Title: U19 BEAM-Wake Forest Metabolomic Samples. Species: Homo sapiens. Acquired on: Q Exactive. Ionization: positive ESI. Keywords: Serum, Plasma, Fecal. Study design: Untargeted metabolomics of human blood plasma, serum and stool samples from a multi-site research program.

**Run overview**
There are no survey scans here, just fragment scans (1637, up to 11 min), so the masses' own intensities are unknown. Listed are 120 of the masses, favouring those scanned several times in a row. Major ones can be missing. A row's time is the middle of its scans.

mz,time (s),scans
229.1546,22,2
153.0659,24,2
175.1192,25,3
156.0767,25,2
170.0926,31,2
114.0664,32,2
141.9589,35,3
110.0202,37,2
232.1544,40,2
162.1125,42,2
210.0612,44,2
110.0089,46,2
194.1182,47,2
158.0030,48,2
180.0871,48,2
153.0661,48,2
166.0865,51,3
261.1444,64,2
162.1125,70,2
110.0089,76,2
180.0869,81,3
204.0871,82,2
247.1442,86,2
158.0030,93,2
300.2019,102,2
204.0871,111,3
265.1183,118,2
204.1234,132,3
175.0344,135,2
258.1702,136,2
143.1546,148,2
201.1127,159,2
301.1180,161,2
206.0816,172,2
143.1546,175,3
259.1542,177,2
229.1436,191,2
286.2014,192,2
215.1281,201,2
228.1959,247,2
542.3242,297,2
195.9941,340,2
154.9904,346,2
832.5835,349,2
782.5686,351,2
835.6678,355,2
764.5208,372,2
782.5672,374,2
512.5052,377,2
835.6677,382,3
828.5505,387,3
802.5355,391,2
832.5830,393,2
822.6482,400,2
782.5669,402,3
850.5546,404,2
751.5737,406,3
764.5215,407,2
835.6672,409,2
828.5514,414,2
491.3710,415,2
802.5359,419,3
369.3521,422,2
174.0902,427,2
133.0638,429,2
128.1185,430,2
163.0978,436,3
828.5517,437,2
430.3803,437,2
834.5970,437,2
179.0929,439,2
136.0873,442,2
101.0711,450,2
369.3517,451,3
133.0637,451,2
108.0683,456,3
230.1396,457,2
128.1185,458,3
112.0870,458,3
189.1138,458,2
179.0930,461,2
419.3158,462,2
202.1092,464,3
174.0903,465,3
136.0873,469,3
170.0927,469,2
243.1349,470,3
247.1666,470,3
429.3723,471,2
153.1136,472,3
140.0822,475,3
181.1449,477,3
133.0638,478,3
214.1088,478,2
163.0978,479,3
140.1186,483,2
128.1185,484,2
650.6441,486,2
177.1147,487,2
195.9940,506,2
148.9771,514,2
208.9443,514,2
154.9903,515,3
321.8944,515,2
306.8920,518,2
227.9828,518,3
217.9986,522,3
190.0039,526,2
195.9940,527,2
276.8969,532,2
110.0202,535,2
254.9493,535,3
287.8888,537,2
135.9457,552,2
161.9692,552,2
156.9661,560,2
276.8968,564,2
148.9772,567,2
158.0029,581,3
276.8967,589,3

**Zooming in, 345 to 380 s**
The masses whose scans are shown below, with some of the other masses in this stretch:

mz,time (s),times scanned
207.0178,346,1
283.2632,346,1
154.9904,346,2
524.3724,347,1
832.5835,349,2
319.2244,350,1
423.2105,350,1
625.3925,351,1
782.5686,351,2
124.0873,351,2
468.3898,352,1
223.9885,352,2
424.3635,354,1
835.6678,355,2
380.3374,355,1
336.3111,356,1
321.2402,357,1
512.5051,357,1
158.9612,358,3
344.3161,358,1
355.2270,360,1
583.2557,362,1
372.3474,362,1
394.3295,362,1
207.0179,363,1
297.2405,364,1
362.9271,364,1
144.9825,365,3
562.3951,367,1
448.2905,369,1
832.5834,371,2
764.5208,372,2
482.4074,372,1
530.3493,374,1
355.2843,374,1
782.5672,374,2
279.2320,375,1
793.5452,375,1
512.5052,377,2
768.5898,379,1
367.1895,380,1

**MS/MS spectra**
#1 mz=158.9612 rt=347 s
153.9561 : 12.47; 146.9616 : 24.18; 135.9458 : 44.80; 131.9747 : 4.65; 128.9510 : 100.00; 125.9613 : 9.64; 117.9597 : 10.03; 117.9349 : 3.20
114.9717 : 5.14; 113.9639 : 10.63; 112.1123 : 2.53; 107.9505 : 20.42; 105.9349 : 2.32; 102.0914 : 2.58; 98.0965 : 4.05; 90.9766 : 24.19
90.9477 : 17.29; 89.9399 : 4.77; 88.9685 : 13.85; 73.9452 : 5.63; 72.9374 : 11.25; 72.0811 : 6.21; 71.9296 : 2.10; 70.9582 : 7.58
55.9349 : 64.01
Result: Likely inorganic or metal-containing ion.

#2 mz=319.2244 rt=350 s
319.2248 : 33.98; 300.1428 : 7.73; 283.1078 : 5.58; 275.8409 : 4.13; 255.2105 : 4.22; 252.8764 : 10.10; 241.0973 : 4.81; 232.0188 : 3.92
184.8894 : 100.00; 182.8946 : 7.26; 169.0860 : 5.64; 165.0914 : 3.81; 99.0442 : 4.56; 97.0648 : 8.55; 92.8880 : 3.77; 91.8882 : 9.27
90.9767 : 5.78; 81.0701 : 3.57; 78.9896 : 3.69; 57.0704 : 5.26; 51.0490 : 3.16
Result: Best ion formula, uncertain: C18H32NaO3+. A better scan would help confirm this. Some main peaks are unassigned, so the spectrum may be mixed.

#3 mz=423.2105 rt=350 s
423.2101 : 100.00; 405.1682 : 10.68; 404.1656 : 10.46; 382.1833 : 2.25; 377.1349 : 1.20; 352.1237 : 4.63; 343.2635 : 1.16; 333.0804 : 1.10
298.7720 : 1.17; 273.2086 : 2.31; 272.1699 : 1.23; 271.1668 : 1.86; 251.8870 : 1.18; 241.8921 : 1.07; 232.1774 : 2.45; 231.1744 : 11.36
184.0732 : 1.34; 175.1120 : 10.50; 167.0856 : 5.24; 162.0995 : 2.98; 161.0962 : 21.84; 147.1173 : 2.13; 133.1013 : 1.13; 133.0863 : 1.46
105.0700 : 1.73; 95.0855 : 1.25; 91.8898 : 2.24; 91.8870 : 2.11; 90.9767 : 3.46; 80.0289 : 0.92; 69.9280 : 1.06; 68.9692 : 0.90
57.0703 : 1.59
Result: Small ions: 147.1173 C11H15+, 133.0863 C6H13O3+, 105.0700 C8H9+, 95.0855 C7H11+, 57.0703 C4H9+.

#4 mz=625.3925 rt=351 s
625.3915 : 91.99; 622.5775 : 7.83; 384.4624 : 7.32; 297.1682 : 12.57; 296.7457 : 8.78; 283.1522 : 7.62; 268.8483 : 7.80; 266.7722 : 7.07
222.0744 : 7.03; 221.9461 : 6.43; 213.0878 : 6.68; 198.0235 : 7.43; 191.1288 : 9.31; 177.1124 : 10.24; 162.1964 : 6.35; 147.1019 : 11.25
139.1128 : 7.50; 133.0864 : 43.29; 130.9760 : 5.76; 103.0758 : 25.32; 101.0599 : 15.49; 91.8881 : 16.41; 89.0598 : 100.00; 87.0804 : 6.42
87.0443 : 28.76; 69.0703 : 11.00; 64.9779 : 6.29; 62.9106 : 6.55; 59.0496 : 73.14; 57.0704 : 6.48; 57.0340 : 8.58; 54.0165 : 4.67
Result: C32H58NaO10+; most likely C32H58O10 as [M+Na]+. No structure assigned. This ion alone may not settle the call.

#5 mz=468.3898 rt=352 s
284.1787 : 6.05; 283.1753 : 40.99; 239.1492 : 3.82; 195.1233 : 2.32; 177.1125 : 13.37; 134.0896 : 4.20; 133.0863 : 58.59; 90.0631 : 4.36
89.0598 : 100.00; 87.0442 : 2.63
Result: C24H54NO7+; most likely C24H50O7 as [M+NH4]+. No structure assigned. Likely class: Organooxygen compounds.
Ranked candidates for C24H50O7 [M+NH4]+: Hexaethylene glycol monododecyl ether, CCCCCCCCCCCCOCCOCCOCCOCCOCCOCCO: 0.15; CCCCCCCCCCC(C)OCCOCCOCCOCCOCCOCCO (in silico): 0.05; CCCCCCCC(CCCC)OCCOCCOCCOCCOCCOCCO: 0.04; not listed: 0.76

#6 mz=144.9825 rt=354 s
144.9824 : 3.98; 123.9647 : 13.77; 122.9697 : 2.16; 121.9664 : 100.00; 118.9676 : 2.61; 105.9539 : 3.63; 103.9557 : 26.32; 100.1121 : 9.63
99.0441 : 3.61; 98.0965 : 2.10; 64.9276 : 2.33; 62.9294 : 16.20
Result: Likely inorganic or metal-containing ion.

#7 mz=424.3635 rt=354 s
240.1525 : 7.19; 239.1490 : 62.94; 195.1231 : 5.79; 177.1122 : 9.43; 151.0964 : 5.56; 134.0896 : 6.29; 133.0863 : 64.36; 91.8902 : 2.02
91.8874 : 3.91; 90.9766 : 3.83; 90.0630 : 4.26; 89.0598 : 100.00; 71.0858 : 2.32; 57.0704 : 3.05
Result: [M+NH4]+ of C22H46O6; probably Laureth-5, CCCCCCCCCCCCOCCOCCOCCOCCOCCO or a near isomer.
Ranked candidates for C22H46O6 [M+NH4]+: Laureth-5, CCCCCCCCCCCCOCCOCCOCCOCCOCCO: 0.49; CCCCCCCCCCC(C)OCCOCCOCCOCCOCCO: 0.17; CCCCCCCCCC(CC)OCCOCCOCCOCCOCCO: 0.09; CCCCCCCC(CCCC)OCCOCCOCCOCCOCCO: 0.04; not listed: 0.21

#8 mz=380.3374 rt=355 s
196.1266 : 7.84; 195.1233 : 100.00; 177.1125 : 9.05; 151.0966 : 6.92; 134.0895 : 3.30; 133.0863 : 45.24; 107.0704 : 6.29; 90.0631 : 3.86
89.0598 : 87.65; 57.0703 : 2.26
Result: Tentatively 3,6,9,12-Tetraoxatetracosan-1-ol, CCCCCCCCCCCCOCCOCCOCCOCCO or a related isomer (C20H42O5, [M+NH4]+). Likely class: Organooxygen compounds.

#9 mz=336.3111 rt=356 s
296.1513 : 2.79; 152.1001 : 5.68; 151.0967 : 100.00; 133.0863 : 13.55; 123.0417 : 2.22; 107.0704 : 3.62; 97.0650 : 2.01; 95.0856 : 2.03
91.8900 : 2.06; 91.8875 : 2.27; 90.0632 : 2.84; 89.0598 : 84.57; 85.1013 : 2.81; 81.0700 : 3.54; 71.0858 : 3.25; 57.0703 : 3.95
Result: [M+NH4]+ of C18H38O4; probably Triethylene Glycol Monododecyl Ether, CCCCCCCCCCCCOCCOCCOCCO or a near isomer.

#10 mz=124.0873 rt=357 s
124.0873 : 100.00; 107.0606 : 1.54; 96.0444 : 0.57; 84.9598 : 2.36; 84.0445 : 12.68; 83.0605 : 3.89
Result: Precursor loses NH3 to 107.0606. Assigned ions: 107.0606 C6H7N2+, 83.0605 C4H7N2+. Best ion formula, uncertain: C6H10N3+.

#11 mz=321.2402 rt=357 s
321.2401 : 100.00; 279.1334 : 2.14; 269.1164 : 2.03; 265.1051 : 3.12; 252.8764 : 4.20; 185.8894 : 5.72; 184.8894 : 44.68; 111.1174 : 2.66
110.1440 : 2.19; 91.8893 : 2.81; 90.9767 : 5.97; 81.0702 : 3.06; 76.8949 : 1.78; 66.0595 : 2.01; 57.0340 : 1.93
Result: Composition C18H34NaO3+; not identified further. This ion alone may not settle the call.

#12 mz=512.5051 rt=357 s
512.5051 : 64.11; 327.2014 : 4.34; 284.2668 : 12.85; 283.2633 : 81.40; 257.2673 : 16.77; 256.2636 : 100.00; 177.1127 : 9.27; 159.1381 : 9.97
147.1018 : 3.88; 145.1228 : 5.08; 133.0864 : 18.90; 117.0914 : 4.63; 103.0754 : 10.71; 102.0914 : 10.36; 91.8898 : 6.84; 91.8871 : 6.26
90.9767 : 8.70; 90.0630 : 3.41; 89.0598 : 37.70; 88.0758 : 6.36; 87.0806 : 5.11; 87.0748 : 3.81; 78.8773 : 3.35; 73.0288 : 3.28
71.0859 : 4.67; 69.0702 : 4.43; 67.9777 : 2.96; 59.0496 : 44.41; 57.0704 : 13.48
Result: Small ions: 133.0864 C6H13O3+, 103.0754 C5H11O2+, 89.0598 C4H9O2+, 59.0496 C3H7O+, 57.0704 C4H9+.

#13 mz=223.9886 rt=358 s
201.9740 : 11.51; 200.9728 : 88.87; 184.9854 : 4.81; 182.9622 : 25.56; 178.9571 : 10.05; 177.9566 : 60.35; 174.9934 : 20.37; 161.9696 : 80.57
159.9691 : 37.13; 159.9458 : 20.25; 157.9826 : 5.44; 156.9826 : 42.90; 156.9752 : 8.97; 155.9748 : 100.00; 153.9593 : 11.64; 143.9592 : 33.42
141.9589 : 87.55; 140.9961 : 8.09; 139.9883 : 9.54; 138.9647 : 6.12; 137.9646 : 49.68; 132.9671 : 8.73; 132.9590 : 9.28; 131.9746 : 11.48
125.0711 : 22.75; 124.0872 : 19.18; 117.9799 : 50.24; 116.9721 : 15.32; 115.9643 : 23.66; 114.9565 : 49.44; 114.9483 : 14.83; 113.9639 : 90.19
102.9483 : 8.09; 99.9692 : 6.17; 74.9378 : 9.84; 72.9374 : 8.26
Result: Likely inorganic or metal-containing ion.

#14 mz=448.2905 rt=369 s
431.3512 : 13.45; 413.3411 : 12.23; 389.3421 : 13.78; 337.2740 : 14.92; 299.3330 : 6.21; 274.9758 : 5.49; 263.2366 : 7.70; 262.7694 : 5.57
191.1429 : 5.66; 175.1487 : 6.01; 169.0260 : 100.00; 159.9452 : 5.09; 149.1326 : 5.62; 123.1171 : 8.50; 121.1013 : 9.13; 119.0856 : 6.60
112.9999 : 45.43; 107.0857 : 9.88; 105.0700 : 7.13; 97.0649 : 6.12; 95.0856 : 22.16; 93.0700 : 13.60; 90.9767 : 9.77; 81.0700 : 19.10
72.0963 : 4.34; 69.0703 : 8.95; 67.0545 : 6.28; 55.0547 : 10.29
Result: Small ions: 107.0857 C8H11+, 95.0856 C7H11+, 93.0700 C7H9+, 81.0700 C6H9+, 55.0547 C4H7+.

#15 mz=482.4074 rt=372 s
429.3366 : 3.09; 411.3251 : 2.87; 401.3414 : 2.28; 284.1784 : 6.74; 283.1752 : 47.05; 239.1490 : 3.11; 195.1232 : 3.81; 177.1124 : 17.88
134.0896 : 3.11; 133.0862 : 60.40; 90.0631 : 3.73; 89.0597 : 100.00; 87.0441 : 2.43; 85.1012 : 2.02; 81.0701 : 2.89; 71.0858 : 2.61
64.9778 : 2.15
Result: C25H56NO7+; most likely C25H52O7 as [M+NH4]+. No structure assigned.
Ranked candidates for C25H52O7 [M+NH4]+: CCCCCCCCCCCCCOCCOCCOCCOCCOCCOCCO: 0.27; CCCCCCCCCCCC(C)OCCOCCOCCOCCOCCOCCO (in silico): 0.08; not listed: 0.65

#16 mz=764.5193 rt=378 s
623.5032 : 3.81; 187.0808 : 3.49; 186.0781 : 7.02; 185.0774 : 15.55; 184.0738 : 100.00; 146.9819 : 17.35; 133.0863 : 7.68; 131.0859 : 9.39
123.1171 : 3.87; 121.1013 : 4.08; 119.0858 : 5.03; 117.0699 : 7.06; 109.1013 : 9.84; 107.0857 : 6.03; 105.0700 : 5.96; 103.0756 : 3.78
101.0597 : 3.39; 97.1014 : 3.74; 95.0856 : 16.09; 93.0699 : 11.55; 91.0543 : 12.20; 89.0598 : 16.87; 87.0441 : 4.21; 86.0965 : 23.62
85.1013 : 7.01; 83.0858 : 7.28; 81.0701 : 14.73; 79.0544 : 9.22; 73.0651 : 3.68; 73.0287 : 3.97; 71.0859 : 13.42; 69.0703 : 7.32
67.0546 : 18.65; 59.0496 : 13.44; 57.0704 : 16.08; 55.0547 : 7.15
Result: Best ion formula, uncertain: C41H76NNaO8P+. This ion alone may not settle the call.

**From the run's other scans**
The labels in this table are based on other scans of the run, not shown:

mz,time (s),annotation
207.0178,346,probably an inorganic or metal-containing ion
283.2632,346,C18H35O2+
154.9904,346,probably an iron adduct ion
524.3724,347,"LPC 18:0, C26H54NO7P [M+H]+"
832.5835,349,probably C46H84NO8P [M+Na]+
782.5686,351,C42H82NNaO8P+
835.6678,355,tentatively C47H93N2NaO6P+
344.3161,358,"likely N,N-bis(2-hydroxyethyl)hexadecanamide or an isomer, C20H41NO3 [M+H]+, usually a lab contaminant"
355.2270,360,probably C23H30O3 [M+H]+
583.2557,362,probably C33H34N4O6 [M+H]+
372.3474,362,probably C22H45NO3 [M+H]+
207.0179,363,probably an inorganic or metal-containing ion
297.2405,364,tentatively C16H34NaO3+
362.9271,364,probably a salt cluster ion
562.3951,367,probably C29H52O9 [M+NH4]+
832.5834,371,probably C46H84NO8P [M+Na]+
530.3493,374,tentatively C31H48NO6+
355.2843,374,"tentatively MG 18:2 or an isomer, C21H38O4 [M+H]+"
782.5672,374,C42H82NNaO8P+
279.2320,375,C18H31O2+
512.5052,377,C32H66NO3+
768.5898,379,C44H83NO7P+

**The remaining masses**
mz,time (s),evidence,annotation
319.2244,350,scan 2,tentatively C18H32NaO3+ (the spectrum may be mixed)
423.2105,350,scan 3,unlabelled
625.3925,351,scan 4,probably C32H58O10 [M+Na]+
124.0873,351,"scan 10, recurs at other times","tentatively C6H10N3+ (perhaps background, or a peak's tail)"
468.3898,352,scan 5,"probably C24H50O7 [M+NH4]+, in a PEG-type series, so probably a contaminant"
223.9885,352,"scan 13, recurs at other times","probably an inorganic or metal-containing ion (perhaps background, or a peak's tail)"
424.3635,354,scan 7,"likely Laureth-5 or an isomer, C22H46O6 [M+NH4]+, usually a lab contaminant"
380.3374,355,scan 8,"tentatively 3,6,9,12-Tetraoxatetracosan-1-ol or an isomer, C20H42O5 [M+NH4]+, usually a lab contaminant"
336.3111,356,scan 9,"likely Triethylene Glycol Monododecyl Ether or an isomer, C18H38O4 [M+NH4]+, usually a lab contaminant"
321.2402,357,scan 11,probably C18H34NaO3+
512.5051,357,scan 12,unlabelled
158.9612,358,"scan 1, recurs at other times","probably an inorganic or metal-containing ion (perhaps background, or a peak's tail)"
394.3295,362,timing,probably [M+Na]+ of the molecule that gives 372.3474 (C22H45NO3)
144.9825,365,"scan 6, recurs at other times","probably an inorganic or metal-containing ion (perhaps background, or a peak's tail)"
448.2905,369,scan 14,unlabelled
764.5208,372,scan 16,tentatively C41H76NNaO8P+
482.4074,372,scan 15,probably C25H52O7 [M+NH4]+
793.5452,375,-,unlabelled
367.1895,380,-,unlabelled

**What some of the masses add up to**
- At 362 s, 2 masses probably come from one molecule, C22H45NO3: 372.3474 [M+H]+ and 394.3295 [M+Na]+.